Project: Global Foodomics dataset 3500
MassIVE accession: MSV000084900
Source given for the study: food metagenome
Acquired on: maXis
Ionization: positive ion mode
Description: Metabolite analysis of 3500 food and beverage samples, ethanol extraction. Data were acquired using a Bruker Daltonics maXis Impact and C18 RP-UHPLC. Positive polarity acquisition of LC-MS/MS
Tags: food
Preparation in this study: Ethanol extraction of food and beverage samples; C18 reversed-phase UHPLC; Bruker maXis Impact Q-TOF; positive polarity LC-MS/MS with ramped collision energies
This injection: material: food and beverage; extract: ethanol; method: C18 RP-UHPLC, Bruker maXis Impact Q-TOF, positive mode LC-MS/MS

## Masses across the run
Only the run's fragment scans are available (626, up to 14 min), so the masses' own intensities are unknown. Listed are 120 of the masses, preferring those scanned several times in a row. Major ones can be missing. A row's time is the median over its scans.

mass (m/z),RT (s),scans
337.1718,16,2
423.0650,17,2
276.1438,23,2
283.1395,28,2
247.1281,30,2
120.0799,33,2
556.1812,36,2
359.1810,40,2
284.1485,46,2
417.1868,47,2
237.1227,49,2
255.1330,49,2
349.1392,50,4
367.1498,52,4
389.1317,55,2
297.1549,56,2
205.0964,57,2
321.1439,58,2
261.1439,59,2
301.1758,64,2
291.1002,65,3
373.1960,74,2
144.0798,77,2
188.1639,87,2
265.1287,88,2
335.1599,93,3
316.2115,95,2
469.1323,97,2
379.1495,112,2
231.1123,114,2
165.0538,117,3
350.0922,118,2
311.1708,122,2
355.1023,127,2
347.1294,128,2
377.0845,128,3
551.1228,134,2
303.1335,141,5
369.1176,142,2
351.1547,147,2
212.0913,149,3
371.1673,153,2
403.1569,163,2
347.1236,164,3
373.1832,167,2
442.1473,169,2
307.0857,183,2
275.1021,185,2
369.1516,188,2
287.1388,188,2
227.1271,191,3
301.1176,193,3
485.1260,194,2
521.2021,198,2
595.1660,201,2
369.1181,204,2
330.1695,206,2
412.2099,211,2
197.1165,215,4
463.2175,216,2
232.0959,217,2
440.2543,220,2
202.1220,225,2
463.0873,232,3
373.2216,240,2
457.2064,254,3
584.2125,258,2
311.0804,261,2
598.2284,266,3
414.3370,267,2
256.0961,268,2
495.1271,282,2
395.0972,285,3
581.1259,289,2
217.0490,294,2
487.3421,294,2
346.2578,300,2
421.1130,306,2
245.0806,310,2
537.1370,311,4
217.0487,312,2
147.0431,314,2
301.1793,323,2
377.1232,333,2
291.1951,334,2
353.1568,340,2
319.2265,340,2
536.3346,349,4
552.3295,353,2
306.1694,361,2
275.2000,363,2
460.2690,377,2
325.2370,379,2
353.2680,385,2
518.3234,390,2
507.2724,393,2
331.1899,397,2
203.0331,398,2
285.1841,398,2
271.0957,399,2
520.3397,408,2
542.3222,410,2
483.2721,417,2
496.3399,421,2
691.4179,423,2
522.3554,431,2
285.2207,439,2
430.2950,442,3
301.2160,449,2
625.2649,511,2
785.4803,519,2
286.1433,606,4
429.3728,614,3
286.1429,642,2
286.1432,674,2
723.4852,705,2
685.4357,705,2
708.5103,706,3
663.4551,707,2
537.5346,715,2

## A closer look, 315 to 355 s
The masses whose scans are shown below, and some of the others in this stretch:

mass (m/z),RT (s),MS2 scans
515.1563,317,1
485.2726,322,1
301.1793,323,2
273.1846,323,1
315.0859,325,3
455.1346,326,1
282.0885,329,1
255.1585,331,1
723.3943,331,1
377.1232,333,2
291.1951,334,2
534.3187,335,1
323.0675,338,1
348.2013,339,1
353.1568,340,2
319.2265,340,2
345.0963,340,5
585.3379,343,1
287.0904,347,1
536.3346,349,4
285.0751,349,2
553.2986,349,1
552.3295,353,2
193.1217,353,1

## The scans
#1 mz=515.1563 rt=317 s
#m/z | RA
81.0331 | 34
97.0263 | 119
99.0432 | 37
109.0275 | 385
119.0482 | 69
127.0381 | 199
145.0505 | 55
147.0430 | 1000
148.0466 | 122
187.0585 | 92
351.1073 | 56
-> Ion C26H27O11+, likely [M+H]+ of C26H26O11; structure open. Class: Cinnamic acids and derivatives.
Peaks: 109.0275 C6H5O2+; 119.0482 C8H7O+; 127.0381 C6H7O3+; 147.0430 C9H7O2+; 187.0585 C8H11O5+; 351.1073 C17H19O8+

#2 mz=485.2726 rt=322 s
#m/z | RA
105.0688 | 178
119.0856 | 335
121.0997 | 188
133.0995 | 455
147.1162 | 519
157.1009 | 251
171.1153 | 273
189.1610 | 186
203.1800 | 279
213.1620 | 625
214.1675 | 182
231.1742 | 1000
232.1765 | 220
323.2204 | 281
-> Ion formula probably C25H41O9+.
Peaks: 105.0688 C8H9+; 119.0856 C9H11+; 121.0997 C9H13+; 133.0995 C10H13+; 147.1162 C11H15+; 157.1009 C12H13+; 171.1153 C13H15+; 213.1620 C16H21+; 231.1742 C16H23O+; 323.2204 C19H31O4+

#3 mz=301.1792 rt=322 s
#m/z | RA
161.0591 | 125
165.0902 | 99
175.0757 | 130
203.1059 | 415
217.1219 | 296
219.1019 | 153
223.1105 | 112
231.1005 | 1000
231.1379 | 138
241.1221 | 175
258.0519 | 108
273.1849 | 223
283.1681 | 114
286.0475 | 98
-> Composition C19H25O3+; not identified further.
Peaks: 161.0591 C10H9O2+; 165.0902 C10H13O2+; 175.0757 C11H11O2+; 203.1059 C13H15O2+ (loss of C6H10O); 217.1219 C14H17O2+ (loss of C5H8O); 219.1019 C13H15O3+ (loss of C6H10); 223.1105 C16H15O+; 231.1005 C14H15O3+ (loss of C5H10); 231.1379 C15H19O2+ (loss of C4H6O); 241.1221 C16H17O2+ (loss of C3H8O); 273.1849 C18H25O2+ (loss of CO); 283.1681 C19H23O2+ (loss of H2O)

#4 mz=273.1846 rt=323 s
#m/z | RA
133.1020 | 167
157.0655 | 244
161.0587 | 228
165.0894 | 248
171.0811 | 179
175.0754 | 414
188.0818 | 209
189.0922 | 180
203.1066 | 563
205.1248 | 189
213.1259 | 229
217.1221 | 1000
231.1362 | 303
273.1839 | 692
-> Composition C18H25O2+; not identified further.
Peaks: 161.0587 C10H9O2+; 165.0894 C10H13O2+; 175.0754 C11H11O2+ (loss of C7H14); 188.0818 C12H12O2+•; 203.1066 C13H15O2+ (loss of C5H10); 213.1259 C15H17O+ (loss of C3H8O); 217.1221 C14H17O2+ (loss of C4H8); 231.1362 C15H19O2+ (loss of C3H6); 273.1839 C18H25O2+ (precursor)

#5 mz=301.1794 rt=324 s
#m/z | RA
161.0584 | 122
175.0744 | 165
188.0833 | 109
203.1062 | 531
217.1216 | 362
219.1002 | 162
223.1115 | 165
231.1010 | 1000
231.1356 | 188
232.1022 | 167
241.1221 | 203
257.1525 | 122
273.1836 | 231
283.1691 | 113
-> Composition C19H25O3+; not identified further.
Peaks: 161.0584 C10H9O2+; 175.0744 C11H11O2+; 188.0833 C12H12O2+•; 203.1062 C13H15O2+ (loss of C6H10O); 217.1216 C14H17O2+ (loss of C5H8O); 219.1002 C13H15O3+ (loss of C6H10); 223.1115 C16H15O+; 231.1010 C14H15O3+ (loss of C5H10); 231.1356 C15H19O2+ (loss of C4H6O); 241.1221 C16H17O2+ (loss of C3H8O); 257.1525 C17H21O2+ (loss of C2H4O); 273.1836 C18H25O2+ (loss of CO); 283.1691 C19H23O2+ (loss of H2O)

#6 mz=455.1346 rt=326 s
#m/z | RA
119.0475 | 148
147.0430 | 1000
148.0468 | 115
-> Ion formula probably C24H23O9+.
Peaks: 119.0475 C8H7O+; 147.0430 C9H7O2+

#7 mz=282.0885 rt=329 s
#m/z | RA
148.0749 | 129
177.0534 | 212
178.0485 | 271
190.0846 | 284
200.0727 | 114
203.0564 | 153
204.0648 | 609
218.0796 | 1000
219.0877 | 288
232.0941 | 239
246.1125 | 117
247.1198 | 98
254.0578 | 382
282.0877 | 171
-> Candidate ion formulas, none certain: C14H17ClNO3+, score 0.37.

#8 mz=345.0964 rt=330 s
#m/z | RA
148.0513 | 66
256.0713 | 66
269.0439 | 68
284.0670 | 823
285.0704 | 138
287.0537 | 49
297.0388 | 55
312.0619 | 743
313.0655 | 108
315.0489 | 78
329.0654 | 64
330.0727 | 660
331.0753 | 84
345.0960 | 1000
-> Ion C18H17O7+, likely [M+H]+ of C18H16O7; structure open. Class: Flavonoids.
Candidates for C18H16O7 [M+H]+, with the chance of each: Cirsilineol, COc1cc(-c2cc(=O)c3c(O)c(OC)c(OC)cc3o2)ccc1O: 0.50; Eupatorin, COc1ccc(-c2cc(=O)c3c(O)c(OC)c(OC)cc3o2)cc1O: 0.31; other: 0.19
Peaks: 269.0439 C15H9O5+ (loss of C3H8O2); 284.0670 C16H12O5+•; 287.0537 C15H11O6+ (loss of C3H6O); 297.0388 C16H9O6+; 312.0619 C17H12O6+•; 315.0489 C16H11O7+ (loss of C2H6); 329.0654 C17H13O7+ (loss of CH4); 330.0727 C17H14O7+•; 345.0960 C18H17O7+ (precursor)

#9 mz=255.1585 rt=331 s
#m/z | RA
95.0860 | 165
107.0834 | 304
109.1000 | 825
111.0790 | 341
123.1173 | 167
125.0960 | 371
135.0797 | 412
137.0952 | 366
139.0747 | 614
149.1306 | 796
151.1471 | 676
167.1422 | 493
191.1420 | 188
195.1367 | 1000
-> Composition C14H23O4+; not identified further.
Peaks: 95.0860 C7H11+; 109.1000 C8H13+; 111.0790 C7H11O+; 123.1173 C9H15+; 125.0960 C8H13O+; 135.0797 C9H11O+; 137.0952 C9H13O+; 139.0747 C8H11O2+; 149.1306 C11H17+; 151.1471 C11H19+; 167.1422 C11H19O+ (loss of C3H4O3); 191.1420 C13H19O+ (loss of CH2O2 + H2O); 195.1367 C12H19O2+ (loss of C2H4O2)

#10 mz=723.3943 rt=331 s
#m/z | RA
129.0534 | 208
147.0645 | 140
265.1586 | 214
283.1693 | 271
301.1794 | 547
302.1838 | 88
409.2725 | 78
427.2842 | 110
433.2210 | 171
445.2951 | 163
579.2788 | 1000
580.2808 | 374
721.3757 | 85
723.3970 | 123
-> Ion formula probably C38H59O13+. Class: Steroids and steroid derivatives.
Peaks: 129.0534 C6H9O3+; 147.0645 C6H11O4+; 265.1586 C19H21O+; 283.1693 C19H23O2+; 301.1794 C19H25O3+; 409.2725 C27H37O3+; 433.2210 C24H33O7+; 445.2951 C27H41O5+; 579.2788 C30H43O11+; 723.3970 C38H59O13+ (precursor)

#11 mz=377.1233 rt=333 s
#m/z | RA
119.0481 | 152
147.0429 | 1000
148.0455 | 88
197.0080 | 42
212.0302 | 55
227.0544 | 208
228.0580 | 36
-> Ion formula probably C19H21O8+.
Peaks: 119.0481 C8H7O+; 147.0429 C9H7O2+; 197.0080 C8H5O6+; 227.0544 C10H11O6+

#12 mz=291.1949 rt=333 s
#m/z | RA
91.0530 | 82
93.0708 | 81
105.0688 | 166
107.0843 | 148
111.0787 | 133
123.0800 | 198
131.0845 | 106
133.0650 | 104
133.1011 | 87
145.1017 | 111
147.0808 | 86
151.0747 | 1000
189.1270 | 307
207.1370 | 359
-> Composition C18H27O3+; not identified further.
Peaks: 91.0530 C7H7+; 105.0688 C8H9+; 107.0843 C8H11+; 111.0787 C7H11O+; 123.0800 C8H11O+; 131.0845 C10H11+; 133.0650 C9H9O+; 133.1011 C10H13+; 147.0808 C10H11O+; 151.0747 C9H11O2+; 189.1270 C13H17O+; 207.1370 C13H19O2+ (loss of C5H8O)

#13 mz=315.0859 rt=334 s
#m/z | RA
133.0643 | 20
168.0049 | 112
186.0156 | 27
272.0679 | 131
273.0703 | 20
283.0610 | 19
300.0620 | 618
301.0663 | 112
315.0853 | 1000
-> [M+H]+ of C17H14O6: Pectolinarigenin, COc1ccc(-c2cc(=O)c3c(O)c(OC)c(O)cc3o2)cc1, or an isomer much like it. Class: Flavonoids.
Candidates for C17H14O6 [M+H]+, with the chance of each: Pectolinarigenin, COc1ccc(-c2cc(=O)c3c(O)c(OC)c(O)cc3o2)cc1: 0.47; ladanein, COc1ccc(-c2cc(=O)c3c(O)c(O)c(OC)cc3o2)cc1: 0.07; other: 0.46
Peaks: 168.0049 C7H4O5+•; 272.0679 C15H12O5+•; 300.0620 C16H12O6+•; 315.0853 C17H15O6+ (precursor)

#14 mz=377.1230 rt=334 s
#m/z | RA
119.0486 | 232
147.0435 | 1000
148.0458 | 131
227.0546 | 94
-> Ion formula probably C19H21O8+.
Peaks: 119.0486 C8H7O+; 147.0435 C9H7O2+; 227.0546 C10H11O6+

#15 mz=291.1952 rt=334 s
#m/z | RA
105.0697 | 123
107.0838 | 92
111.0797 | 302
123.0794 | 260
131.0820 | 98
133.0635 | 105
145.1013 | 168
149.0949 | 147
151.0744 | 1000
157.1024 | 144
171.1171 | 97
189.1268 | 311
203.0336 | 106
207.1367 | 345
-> Composition C18H27O3+; not identified further.
Peaks: 105.0697 C8H9+; 107.0838 C8H11+; 111.0797 C7H11O+; 123.0794 C8H11O+; 133.0635 C9H9O+; 145.1013 C11H13+; 149.0949 C10H13O+; 151.0744 C9H11O2+; 171.1171 C13H15+; 189.1268 C13H17O+; 207.1367 C13H19O2+ (loss of C5H8O)

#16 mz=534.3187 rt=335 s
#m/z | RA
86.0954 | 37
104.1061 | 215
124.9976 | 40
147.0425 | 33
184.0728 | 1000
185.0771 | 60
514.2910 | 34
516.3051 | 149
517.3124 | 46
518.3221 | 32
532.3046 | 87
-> Likely the lipid PC 18:2 (C26H48NO8P, [M+H]+).
Peaks: 104.1061 C5H14NO+; 184.0728 C5H15NO4P+; 516.3051 C26H47NO7P+ (loss of H2O)

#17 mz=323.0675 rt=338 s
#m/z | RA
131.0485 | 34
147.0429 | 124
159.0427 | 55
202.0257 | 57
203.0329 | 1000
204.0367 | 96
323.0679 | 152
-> Tentatively CC(C)(Cl)C(O)COc1c2ccoc2cc2oc(=O)ccc12 (C16H15ClO5, [M+H]+). Class: Coumarins and derivatives.
Candidates for C16H15ClO5 [M+H]+, with the chance of each: CC(C)(Cl)C(O)COc1c2ccoc2cc2oc(=O)ccc12: 0.56; CC(C)(Cl)C(O)COc1coc2cc3oc(=O)ccc3cc12 (in silico): 0.03; other: 0.41
Peaks: 147.0429 C9H7O2+; 159.0427 C10H7O2+; 203.0329 C11H7O4+; 323.0679 C16H16ClO5+ (precursor)

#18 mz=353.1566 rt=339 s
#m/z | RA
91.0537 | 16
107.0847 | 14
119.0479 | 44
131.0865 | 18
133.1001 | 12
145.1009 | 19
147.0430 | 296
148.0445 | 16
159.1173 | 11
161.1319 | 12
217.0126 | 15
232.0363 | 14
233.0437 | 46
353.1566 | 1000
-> Ion formula probably C16H26NaO7+. This ion alone may not settle the call.
Peaks: 91.0537 C7H7+; 107.0847 C8H11+; 119.0479 C8H7O+; 133.1001 C10H13+; 145.1009 C11H13+; 147.0430 C9H7O2+; 161.1319 C12H17+; 353.1566 C16H26NaO7+ (precursor)

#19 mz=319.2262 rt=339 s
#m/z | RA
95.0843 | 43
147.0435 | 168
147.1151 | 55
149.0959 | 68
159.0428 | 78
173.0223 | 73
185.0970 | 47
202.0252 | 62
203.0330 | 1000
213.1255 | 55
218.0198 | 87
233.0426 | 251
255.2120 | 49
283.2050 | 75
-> Composition C20H31O3+; not identified further. This scan alone may not settle the call. Some main peaks are unassigned, so the spectrum may be mixed.

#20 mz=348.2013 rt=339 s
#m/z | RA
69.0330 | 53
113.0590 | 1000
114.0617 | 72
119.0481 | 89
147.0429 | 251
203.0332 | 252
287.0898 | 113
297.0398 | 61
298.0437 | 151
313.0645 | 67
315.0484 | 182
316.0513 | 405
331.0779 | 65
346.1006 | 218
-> Ion formula probably C16H30NO7+. Some main peaks are unassigned, so the spectrum may be mixed.

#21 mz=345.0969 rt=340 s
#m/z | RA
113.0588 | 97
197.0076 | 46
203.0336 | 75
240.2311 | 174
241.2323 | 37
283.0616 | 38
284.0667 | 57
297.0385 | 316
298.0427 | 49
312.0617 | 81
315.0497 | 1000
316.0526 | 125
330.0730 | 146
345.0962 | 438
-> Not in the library, but it fragments like 5-Demethylnobiletin (COc1ccc(-c2cc(=O)c3c(O)c(OC)c(OC)c(OC)c3o2)cc1OC) offset by -44.0262 = -C2H4O. So [M+H]+ of C18H16O7. The link is tentative.
Peaks: 197.0076 C8H5O6+; 297.0385 C16H9O6+; 315.0497 C16H11O7+ (loss of C2H6); 330.0730 C17H14O7+•; 345.0962 C18H17O7+ (precursor)

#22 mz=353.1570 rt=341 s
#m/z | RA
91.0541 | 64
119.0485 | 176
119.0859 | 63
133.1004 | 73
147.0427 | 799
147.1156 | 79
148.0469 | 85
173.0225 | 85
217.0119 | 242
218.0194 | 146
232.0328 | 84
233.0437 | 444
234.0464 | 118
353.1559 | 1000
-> Low-mass fragments fit 147.1156 C11H15+, 133.1004 C10H13+, 119.0859 C9H11+, 91.0541 C7H7+.

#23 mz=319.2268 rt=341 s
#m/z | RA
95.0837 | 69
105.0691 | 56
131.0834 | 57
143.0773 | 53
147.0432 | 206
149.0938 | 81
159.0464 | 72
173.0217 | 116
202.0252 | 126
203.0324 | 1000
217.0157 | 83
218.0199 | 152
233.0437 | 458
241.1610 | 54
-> Composition C20H31O3+; not identified further. This scan alone may not settle the call. Some main peaks are unassigned, so the spectrum may be mixed.

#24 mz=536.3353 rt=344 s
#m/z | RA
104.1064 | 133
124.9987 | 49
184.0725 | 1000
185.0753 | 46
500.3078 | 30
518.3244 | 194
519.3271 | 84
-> Ion C26H51NO8P+, likely [M+H]+ of C26H50NO8P; structure open. Class: Glycerophospholipids.
Peaks: 104.1064 C5H14NO+; 124.9987 C2H6O4P+; 184.0725 C5H15NO4P+; 518.3244 C26H49NO7P+ (loss of H2O)

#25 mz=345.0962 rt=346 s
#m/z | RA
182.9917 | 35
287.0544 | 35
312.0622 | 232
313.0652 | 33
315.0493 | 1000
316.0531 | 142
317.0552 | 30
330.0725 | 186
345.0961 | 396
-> Putatively Nevadensin (C18H16O7, [M+H]+): COc1ccc(-c2cc(=O)c3c(O)c(OC)c(O)c(OC)c3o2)cc1.
Peaks: 287.0544 C15H11O6+ (loss of C3H6O); 312.0622 C17H12O6+•; 315.0493 C16H11O7+ (loss of C2H6); 330.0725 C17H14O7+•; 345.0961 C18H17O7+ (precursor)

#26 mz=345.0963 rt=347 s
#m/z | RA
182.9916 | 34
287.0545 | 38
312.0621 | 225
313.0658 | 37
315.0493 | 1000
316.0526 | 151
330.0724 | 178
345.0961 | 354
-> Putatively Nevadensin (C18H16O7, [M+H]+): COc1ccc(-c2cc(=O)c3c(O)c(OC)c(O)c(OC)c3o2)cc1. Belongs to Flavonoids.
Peaks: 287.0545 C15H11O6+ (loss of C3H6O); 312.0621 C17H12O6+•; 315.0493 C16H11O7+ (loss of C2H6); 330.0724 C17H14O7+•; 345.0961 C18H17O7+ (precursor)

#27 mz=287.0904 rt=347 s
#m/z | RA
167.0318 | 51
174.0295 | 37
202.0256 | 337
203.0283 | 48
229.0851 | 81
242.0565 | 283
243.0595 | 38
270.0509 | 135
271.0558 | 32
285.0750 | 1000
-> Composition C16H15O5+; not identified further. This scan alone may not settle the call.

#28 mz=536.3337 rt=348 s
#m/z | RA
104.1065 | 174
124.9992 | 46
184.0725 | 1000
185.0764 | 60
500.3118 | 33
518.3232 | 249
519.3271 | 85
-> Ion C26H51NO8P+, likely [M+H]+ of C26H50NO8P; structure open.
Peaks: 104.1065 C5H14NO+; 124.9992 C2H6O4P+; 184.0725 C5H15NO4P+; 518.3232 C26H49NO7P+ (loss of H2O)

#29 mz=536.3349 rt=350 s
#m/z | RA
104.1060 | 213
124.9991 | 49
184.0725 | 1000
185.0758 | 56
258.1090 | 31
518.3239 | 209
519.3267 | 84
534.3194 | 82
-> Ion C26H51NO8P+, likely [M+H]+ of C26H50NO8P; structure open. Class: Glycerophospholipids.
Peaks: 104.1060 C5H14NO+; 124.9991 C2H6O4P+; 184.0725 C5H15NO4P+; 518.3239 C26H49NO7P+ (loss of H2O)

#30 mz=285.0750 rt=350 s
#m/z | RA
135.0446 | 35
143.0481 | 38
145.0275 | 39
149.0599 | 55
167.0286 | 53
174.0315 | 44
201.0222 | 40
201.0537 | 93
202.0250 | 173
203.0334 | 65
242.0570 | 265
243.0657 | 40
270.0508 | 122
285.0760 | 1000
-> Likely Genkwanin, COc1cc(O)c2c(=O)cc(-c3ccc(O)cc3)oc2c1 or a close isomer (C16H12O5, [M+H]+).
Candidates for C16H12O5 [M+H]+, with the chance of each: Genkwanin, COc1cc(O)c2c(=O)cc(-c3ccc(O)cc3)oc2c1: 0.48; other: 0.52
Peaks: 143.0481 C10H7O+; 145.0275 C9H5O2+; 149.0599 C9H9O2+; 174.0315 C10H6O3+•; 201.0537 C12H9O3+ (loss of C4H4O2); 202.0250 C11H6O4+•; 203.0334 C11H7O4+ (loss of C5H6O); 242.0570 C14H10O4+•; 243.0657 C14H11O4+ (loss of C2H2O); 270.0508 C15H10O5+•; 285.0760 C16H13O5+ (precursor)

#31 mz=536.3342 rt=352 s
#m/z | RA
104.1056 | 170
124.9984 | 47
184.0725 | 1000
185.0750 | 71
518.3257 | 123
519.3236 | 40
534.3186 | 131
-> Ion C26H51NO8P+, likely [M+H]+ of C26H50NO8P; structure open. Class: Glycerophospholipids.
Peaks: 104.1056 C5H14NO+; 124.9984 C2H6O4P+; 184.0725 C5H15NO4P+

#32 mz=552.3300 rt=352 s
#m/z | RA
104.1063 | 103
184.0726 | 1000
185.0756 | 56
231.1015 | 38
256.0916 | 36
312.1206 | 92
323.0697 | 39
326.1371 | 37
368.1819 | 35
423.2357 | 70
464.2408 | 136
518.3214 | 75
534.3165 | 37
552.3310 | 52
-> A weak lead: LPC 18:2;O2, C26H50NO9P, [M+H]+.
Peaks: 104.1063 C5H14NO+; 184.0726 C5H15NO4P+; 312.1206 C11H23NO7P+; 464.2408 C21H39NO8P+ (loss of C5H12O); 552.3310 C26H51NO9P+ (precursor)

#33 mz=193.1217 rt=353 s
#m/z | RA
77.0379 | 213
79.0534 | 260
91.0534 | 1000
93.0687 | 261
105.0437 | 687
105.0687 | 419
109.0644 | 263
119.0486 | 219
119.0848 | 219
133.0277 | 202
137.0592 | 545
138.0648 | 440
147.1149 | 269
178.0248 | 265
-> Tentatively Senkyunolide A, CCCCC1OC(=O)C2=C1CCC=C2 (C12H16O2, [M+H]+).
Candidates for C12H16O2 [M+H]+, with the chance of each: Senkyunolide A, CCCCC1OC(=O)C2=C1CCC=C2: 0.55; 3-butan-2-yl-4,5-dihydro-3H-2-benzofuran-1-one, CCC(C)C1OC(=O)C2=C1CCC=C2: 0.05; other: 0.40
Peaks: 77.0379 C6H5+; 79.0534 C6H7+; 91.0534 C7H7+; 93.0687 C7H9+; 105.0687 C8H9+ (loss of C4H8O2); 109.0644 C7H9O+ (loss of C5H8O); 119.0486 C8H7O+ (loss of C4H10O); 119.0848 C9H11+ (loss of C3H6O2); 137.0592 C8H9O2+ (loss of C4H8); 147.1149 C11H15+ (loss of CH2O2)

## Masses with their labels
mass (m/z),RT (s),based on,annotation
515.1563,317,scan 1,probably C26H26O11 [M+H]+
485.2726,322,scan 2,tentatively C25H41O9+
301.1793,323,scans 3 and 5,C19H25O3+
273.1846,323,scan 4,C18H25O2+
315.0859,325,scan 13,"Pectolinarigenin or an isomer, C17H14O6 [M+H]+"
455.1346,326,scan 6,tentatively C24H23O9+
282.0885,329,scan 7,no label
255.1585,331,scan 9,C14H23O4+
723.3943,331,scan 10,tentatively C38H59O13+
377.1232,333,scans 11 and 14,tentatively C19H21O8+
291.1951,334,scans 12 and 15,C18H27O3+
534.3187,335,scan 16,"likely PC 18:2, C26H48NO8P [M+H]+"
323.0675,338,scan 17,"tentatively CC(C)(Cl)C(O)COc1c2ccoc2cc2oc(=O)ccc12, C16H15ClO5 [M+H]+"
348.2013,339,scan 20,tentatively C16H30NO7+ (the spectrum may be mixed)
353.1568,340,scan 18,tentatively C16H26NaO7+
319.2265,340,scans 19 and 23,probably C20H31O3+ (the spectrum may be mixed)
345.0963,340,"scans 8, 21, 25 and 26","putatively Nevadensin, C18H16O7 [M+H]+"
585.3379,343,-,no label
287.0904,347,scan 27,probably C16H15O5+
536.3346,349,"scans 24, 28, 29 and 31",probably C26H50NO8P [M+H]+
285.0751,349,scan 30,"likely Genkwanin or an isomer, C16H12O5 [M+H]+"
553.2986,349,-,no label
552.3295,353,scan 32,"tentatively LPC 18:2;O2, C26H50NO9P [M+H]+"
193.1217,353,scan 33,"tentatively Senkyunolide A, C12H16O2 [M+H]+"